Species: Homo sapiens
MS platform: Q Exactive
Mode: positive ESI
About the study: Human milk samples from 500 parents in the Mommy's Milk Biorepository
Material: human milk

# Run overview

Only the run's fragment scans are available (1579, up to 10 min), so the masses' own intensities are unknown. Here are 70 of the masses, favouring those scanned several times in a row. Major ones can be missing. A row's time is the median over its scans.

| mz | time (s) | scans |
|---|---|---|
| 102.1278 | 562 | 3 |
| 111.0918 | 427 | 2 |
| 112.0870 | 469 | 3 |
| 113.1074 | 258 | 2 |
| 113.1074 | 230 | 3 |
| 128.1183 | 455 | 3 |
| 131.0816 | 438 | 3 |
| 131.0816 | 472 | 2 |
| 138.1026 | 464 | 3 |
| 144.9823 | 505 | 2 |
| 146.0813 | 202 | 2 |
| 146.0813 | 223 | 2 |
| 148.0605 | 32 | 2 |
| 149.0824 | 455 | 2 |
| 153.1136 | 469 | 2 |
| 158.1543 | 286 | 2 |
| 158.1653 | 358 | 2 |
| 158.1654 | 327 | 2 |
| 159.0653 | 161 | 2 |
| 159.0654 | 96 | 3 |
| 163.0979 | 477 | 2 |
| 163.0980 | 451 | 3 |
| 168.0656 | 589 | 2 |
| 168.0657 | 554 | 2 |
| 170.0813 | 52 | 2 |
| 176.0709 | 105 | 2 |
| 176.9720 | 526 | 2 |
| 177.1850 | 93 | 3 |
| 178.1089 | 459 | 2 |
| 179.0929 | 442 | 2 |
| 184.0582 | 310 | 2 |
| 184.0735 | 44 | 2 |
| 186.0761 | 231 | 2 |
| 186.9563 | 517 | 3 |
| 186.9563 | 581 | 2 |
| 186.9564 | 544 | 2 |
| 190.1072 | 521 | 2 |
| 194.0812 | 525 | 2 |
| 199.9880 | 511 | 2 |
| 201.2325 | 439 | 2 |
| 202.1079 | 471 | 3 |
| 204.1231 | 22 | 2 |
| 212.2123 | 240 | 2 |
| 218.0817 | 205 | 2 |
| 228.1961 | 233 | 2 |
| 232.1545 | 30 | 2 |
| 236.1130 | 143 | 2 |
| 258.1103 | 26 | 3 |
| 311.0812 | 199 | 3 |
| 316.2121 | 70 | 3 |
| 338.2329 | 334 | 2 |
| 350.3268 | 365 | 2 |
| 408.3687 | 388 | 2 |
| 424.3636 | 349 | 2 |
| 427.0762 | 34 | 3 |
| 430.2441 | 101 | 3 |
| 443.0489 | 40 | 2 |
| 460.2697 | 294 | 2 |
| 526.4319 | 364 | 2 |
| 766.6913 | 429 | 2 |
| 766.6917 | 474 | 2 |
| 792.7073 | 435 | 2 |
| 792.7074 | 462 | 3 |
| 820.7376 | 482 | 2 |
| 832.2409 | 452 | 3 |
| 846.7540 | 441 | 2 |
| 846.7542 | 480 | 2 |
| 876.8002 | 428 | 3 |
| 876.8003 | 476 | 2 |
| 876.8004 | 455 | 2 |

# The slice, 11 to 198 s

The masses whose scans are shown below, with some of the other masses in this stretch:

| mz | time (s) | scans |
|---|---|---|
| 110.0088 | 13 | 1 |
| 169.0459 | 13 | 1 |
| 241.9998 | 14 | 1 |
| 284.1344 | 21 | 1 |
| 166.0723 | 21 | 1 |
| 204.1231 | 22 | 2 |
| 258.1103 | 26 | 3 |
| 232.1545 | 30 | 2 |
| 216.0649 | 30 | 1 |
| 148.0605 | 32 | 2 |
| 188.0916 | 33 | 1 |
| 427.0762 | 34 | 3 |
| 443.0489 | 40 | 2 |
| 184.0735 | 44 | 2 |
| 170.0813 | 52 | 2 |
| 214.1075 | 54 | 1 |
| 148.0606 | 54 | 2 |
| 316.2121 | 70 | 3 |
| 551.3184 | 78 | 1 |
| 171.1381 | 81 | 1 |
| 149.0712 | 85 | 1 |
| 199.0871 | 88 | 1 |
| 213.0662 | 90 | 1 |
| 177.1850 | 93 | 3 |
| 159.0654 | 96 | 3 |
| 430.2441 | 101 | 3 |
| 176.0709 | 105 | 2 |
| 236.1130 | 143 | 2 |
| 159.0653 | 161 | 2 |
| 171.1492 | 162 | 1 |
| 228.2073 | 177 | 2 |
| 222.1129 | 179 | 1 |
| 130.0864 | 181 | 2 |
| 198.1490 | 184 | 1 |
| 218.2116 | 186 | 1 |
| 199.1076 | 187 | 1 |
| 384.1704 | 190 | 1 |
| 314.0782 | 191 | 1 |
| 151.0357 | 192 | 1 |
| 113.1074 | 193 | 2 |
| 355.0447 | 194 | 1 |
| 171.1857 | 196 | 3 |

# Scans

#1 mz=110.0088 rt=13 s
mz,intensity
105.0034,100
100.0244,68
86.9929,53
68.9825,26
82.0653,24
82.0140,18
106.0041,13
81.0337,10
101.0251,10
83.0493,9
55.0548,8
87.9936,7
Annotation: Reads as magnesium adduct ion (MgC3H4NO2+).

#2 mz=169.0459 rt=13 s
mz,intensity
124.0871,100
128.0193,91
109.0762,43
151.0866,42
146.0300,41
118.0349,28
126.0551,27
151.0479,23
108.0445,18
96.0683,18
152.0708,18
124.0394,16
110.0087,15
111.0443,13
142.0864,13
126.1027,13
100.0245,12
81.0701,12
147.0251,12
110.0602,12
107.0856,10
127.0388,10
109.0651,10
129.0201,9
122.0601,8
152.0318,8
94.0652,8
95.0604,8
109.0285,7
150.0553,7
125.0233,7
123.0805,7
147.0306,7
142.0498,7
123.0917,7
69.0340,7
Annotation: Small ions: 69.0340 C4H5O+. No confident formula. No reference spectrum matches.

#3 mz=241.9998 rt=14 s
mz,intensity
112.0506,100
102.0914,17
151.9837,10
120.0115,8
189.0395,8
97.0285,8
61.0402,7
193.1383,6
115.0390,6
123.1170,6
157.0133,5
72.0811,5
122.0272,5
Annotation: No confident formula. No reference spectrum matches.

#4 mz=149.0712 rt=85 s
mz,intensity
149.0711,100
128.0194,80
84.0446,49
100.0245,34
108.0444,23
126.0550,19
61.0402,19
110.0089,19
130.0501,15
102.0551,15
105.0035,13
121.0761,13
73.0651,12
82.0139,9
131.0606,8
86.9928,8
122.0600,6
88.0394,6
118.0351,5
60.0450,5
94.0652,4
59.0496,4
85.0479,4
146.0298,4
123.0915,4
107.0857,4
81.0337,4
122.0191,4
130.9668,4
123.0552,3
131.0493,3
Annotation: Composition C8H9N2O+; not identified further. A better scan would help confirm this.

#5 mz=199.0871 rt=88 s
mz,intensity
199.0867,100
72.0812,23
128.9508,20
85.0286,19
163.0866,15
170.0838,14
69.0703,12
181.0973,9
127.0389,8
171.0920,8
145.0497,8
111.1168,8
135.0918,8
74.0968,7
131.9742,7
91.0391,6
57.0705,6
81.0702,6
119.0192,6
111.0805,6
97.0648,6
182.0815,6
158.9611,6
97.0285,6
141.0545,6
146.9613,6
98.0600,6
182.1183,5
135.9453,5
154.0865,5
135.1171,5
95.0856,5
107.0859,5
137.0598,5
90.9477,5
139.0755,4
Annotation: Losses from the precursor: CO to 171.0920. Small ions: 171.0920 C11H11N2+, 135.1171 C10H15+, 135.0918 C8H11N2+, 111.1168 C8H15+, 111.0805 C7H11O+, 107.0859 C8H11+, 97.0648 C6H9O+, 95.0856 C7H11+, 81.0702 C6H9+, 69.0703 C5H9+. No confident formula. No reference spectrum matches.

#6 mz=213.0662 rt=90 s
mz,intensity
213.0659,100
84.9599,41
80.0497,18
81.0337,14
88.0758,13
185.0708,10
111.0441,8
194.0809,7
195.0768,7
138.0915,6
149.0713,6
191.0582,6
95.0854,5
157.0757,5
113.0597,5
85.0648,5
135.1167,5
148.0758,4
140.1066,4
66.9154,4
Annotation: Composition C12H9N2O2+; not identified further. A better scan would help confirm this.

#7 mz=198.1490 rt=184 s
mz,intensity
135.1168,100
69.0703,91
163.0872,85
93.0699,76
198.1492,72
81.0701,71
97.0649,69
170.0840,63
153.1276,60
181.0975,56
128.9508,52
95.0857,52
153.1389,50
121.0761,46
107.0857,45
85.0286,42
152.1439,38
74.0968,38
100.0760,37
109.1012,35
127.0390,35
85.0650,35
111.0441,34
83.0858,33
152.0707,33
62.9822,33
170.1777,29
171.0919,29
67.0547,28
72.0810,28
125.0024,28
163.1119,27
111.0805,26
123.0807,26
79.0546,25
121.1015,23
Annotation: Losses from the precursor: H2O + NH3 to 163.1119, CH3NO to 153.1276, CH2O2 to 152.1439, C3H9NO2 to 107.0857. Small ions: 153.1389 C9H17N2+, 153.1276 C10H17O+, 152.1439 C10H18N+, 135.1168 C10H15+, 123.0807 C8H11O+, 121.1015 C9H13+, 111.0805 C7H11O+, 111.0441 C6H7O2+, 109.1012 C8H13+, 107.0857 C8H11+, 100.0760 C5H10NO+, 97.0649 C6H9O+, 95.0857 C7H11+, 93.0699 C7H9+, 85.0650 C5H9O+, 85.0286 C4H5O2+, 83.0858 C6H11+, 81.0701 C6H9+, 79.0546 C6H7+, 74.0968 C4H12N+, 72.0810 C4H10N+, 69.0703 C5H9+, 67.0547 C5H7+. No confident formula. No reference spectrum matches.

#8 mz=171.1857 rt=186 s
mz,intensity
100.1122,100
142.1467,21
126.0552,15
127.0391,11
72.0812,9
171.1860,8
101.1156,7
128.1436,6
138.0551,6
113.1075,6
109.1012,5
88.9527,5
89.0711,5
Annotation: C10H23N2+; most likely C10H22N2 as [M+H]+. No structure assigned.
Peaks:
  72.0812: C4H10N+
  100.1122: C6H14N+
  113.1075: C6H13N2+
  128.1436: C8H18N+
  171.1860: C10H23N2+ (precursor)

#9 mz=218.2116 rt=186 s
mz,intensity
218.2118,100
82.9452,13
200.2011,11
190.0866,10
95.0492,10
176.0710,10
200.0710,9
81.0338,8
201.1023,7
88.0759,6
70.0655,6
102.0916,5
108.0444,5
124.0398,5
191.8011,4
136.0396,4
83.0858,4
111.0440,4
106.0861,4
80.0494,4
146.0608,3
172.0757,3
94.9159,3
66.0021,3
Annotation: Composition C12H28NO2+; not identified further.

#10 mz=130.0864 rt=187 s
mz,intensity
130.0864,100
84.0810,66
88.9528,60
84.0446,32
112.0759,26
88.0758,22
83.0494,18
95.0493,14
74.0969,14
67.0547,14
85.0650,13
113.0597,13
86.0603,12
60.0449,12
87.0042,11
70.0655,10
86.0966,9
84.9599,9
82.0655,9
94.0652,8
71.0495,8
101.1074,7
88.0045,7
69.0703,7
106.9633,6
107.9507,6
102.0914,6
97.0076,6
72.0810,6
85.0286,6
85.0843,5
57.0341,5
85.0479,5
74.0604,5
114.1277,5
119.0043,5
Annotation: C6H12NO2+; most likely C6H11NO2 as [M+H]+. No structure assigned.
Peaks:
  57.0341: C3H5O+
  60.0449: C2H6NO+
  67.0547: C5H7+
  69.0703: C5H9+
  70.0655: C4H8N+
  71.0495: C4H7O+
  72.0810: C4H10N+
  74.0604: C3H8NO+
  74.0969: C4H12N+
  82.0655: C5H8N+
  83.0494: C5H7O+
  84.0446: C4H6NO+
  84.0810: C5H10N+
  85.0286: C4H5O2+
  85.0650: C5H9O+
  86.0603: C4H8NO+
  86.0966: C5H12N+
  88.0758: C4H10NO+
  94.0652: C6H8N+
  95.0493: C6H7O+
  102.0914: C5H12NO+
  112.0759: C6H10NO+
  113.0597: C6H9O2+
  130.0864: C6H12NO2+ (precursor)

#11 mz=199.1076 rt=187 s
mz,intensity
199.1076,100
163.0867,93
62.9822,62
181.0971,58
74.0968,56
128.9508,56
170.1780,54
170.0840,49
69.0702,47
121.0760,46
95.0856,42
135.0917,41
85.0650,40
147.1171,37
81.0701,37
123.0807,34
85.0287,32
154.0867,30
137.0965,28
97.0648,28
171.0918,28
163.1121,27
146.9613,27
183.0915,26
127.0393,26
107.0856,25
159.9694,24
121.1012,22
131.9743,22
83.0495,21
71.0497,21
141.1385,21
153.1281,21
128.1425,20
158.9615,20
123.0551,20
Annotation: Tentative composition C9H15N2O3+.
Peaks:
  69.0702: C5H9+
  71.0497: C4H7O+
  74.0968: C4H12N+
  81.0701: C6H9+
  83.0495: C5H7O+
  85.0287: C4H5O2+
  85.0650: C5H9O+
  95.0856: C7H11+
  97.0648: C6H9O+
  107.0856: C8H11+
  121.0760: C7H9N2+
  123.0551: C6H7N2O+
  123.0807: C8H11O+
  127.0393: C6H7O3+
  135.0917: C8H11N2+
  154.0867: C8H12NO2+
  163.0867: C9H11N2O+
  181.0971: C9H13N2O2+
  199.1076: C9H15N2O3+ (precursor)
Candidates for C9H14N2O3 [M+H]+, with the chance of each:
  0.10 Metharbital, CCC1(CC)C(=O)NC(=O)N(C)C1=O
  0.90 other

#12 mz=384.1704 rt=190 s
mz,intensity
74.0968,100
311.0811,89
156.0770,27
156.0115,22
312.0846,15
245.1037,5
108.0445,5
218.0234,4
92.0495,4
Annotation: Small ions: 156.0770 C6H10N3O2+, 74.0968 C4H12N+. Candidate ion formulas, none certain: C16H26N5O4S+ 0.16; C24H22N3O2+ 0.16. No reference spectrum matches.

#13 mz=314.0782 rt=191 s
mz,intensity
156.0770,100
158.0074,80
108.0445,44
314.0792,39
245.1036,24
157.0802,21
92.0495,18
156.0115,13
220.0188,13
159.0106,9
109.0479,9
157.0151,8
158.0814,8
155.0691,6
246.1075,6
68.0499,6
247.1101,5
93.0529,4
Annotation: Small ions: 156.0770 C6H10N3O2+, 108.0445 C6H6NO+, 92.0495 C6H6N+, 68.0499 C4H6N+. No confident formula. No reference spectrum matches.

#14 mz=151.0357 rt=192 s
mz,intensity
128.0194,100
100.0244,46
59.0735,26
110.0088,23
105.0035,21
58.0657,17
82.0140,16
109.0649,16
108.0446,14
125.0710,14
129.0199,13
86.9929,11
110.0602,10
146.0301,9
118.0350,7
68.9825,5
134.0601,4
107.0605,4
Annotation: Reads as magnesium adduct ion (MgC5H7N2O2+). A better scan would help confirm this.

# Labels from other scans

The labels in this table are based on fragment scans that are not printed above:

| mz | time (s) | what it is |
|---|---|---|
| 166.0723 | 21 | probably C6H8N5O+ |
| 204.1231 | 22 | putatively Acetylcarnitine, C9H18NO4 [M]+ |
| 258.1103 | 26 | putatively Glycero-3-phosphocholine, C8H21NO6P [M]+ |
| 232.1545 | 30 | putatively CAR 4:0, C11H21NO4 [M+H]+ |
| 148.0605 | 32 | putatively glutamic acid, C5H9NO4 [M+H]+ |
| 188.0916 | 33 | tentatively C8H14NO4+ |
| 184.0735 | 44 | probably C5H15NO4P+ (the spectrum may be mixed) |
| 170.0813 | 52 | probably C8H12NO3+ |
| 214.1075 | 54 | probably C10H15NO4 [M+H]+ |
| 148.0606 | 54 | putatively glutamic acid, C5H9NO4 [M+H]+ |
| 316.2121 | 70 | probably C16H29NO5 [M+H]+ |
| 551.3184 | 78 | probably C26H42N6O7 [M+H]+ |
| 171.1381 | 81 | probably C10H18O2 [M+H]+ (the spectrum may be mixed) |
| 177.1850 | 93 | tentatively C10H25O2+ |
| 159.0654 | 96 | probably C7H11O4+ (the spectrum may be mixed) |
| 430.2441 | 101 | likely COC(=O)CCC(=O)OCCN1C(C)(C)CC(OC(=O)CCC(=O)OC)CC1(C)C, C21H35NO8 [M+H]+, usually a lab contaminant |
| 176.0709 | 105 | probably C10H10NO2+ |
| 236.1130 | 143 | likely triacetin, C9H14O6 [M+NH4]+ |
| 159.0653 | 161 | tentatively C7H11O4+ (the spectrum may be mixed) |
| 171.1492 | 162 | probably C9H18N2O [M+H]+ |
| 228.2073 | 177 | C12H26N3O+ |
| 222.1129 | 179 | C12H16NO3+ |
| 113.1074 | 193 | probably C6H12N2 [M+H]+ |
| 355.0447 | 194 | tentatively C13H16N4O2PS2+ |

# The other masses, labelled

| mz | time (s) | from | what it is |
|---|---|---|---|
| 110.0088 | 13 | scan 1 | probably a magnesium adduct ion |
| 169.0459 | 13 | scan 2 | unknown |
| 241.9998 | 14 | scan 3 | unknown |
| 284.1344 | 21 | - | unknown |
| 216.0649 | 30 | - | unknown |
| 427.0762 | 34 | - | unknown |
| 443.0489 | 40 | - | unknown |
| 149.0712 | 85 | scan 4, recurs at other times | probably C8H9N2O+ (perhaps background, or a peak's tail) |
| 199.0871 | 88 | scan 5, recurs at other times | unknown (perhaps background, or a peak's tail) |
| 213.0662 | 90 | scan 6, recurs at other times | probably C12H9N2O2+ (perhaps background, or a peak's tail) |
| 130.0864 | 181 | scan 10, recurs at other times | probably C6H11NO2 [M+H]+ (perhaps background, or a peak's tail) |
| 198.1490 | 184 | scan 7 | unknown |
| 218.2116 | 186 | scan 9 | probably C12H28NO2+ |
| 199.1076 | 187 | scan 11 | tentatively C9H15N2O3+ |
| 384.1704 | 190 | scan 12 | unknown |
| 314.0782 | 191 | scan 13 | unknown |
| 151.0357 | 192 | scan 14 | probably a magnesium adduct ion |
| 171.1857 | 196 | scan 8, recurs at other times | probably C10H22N2 [M+H]+ (perhaps background, or a peak's tail) |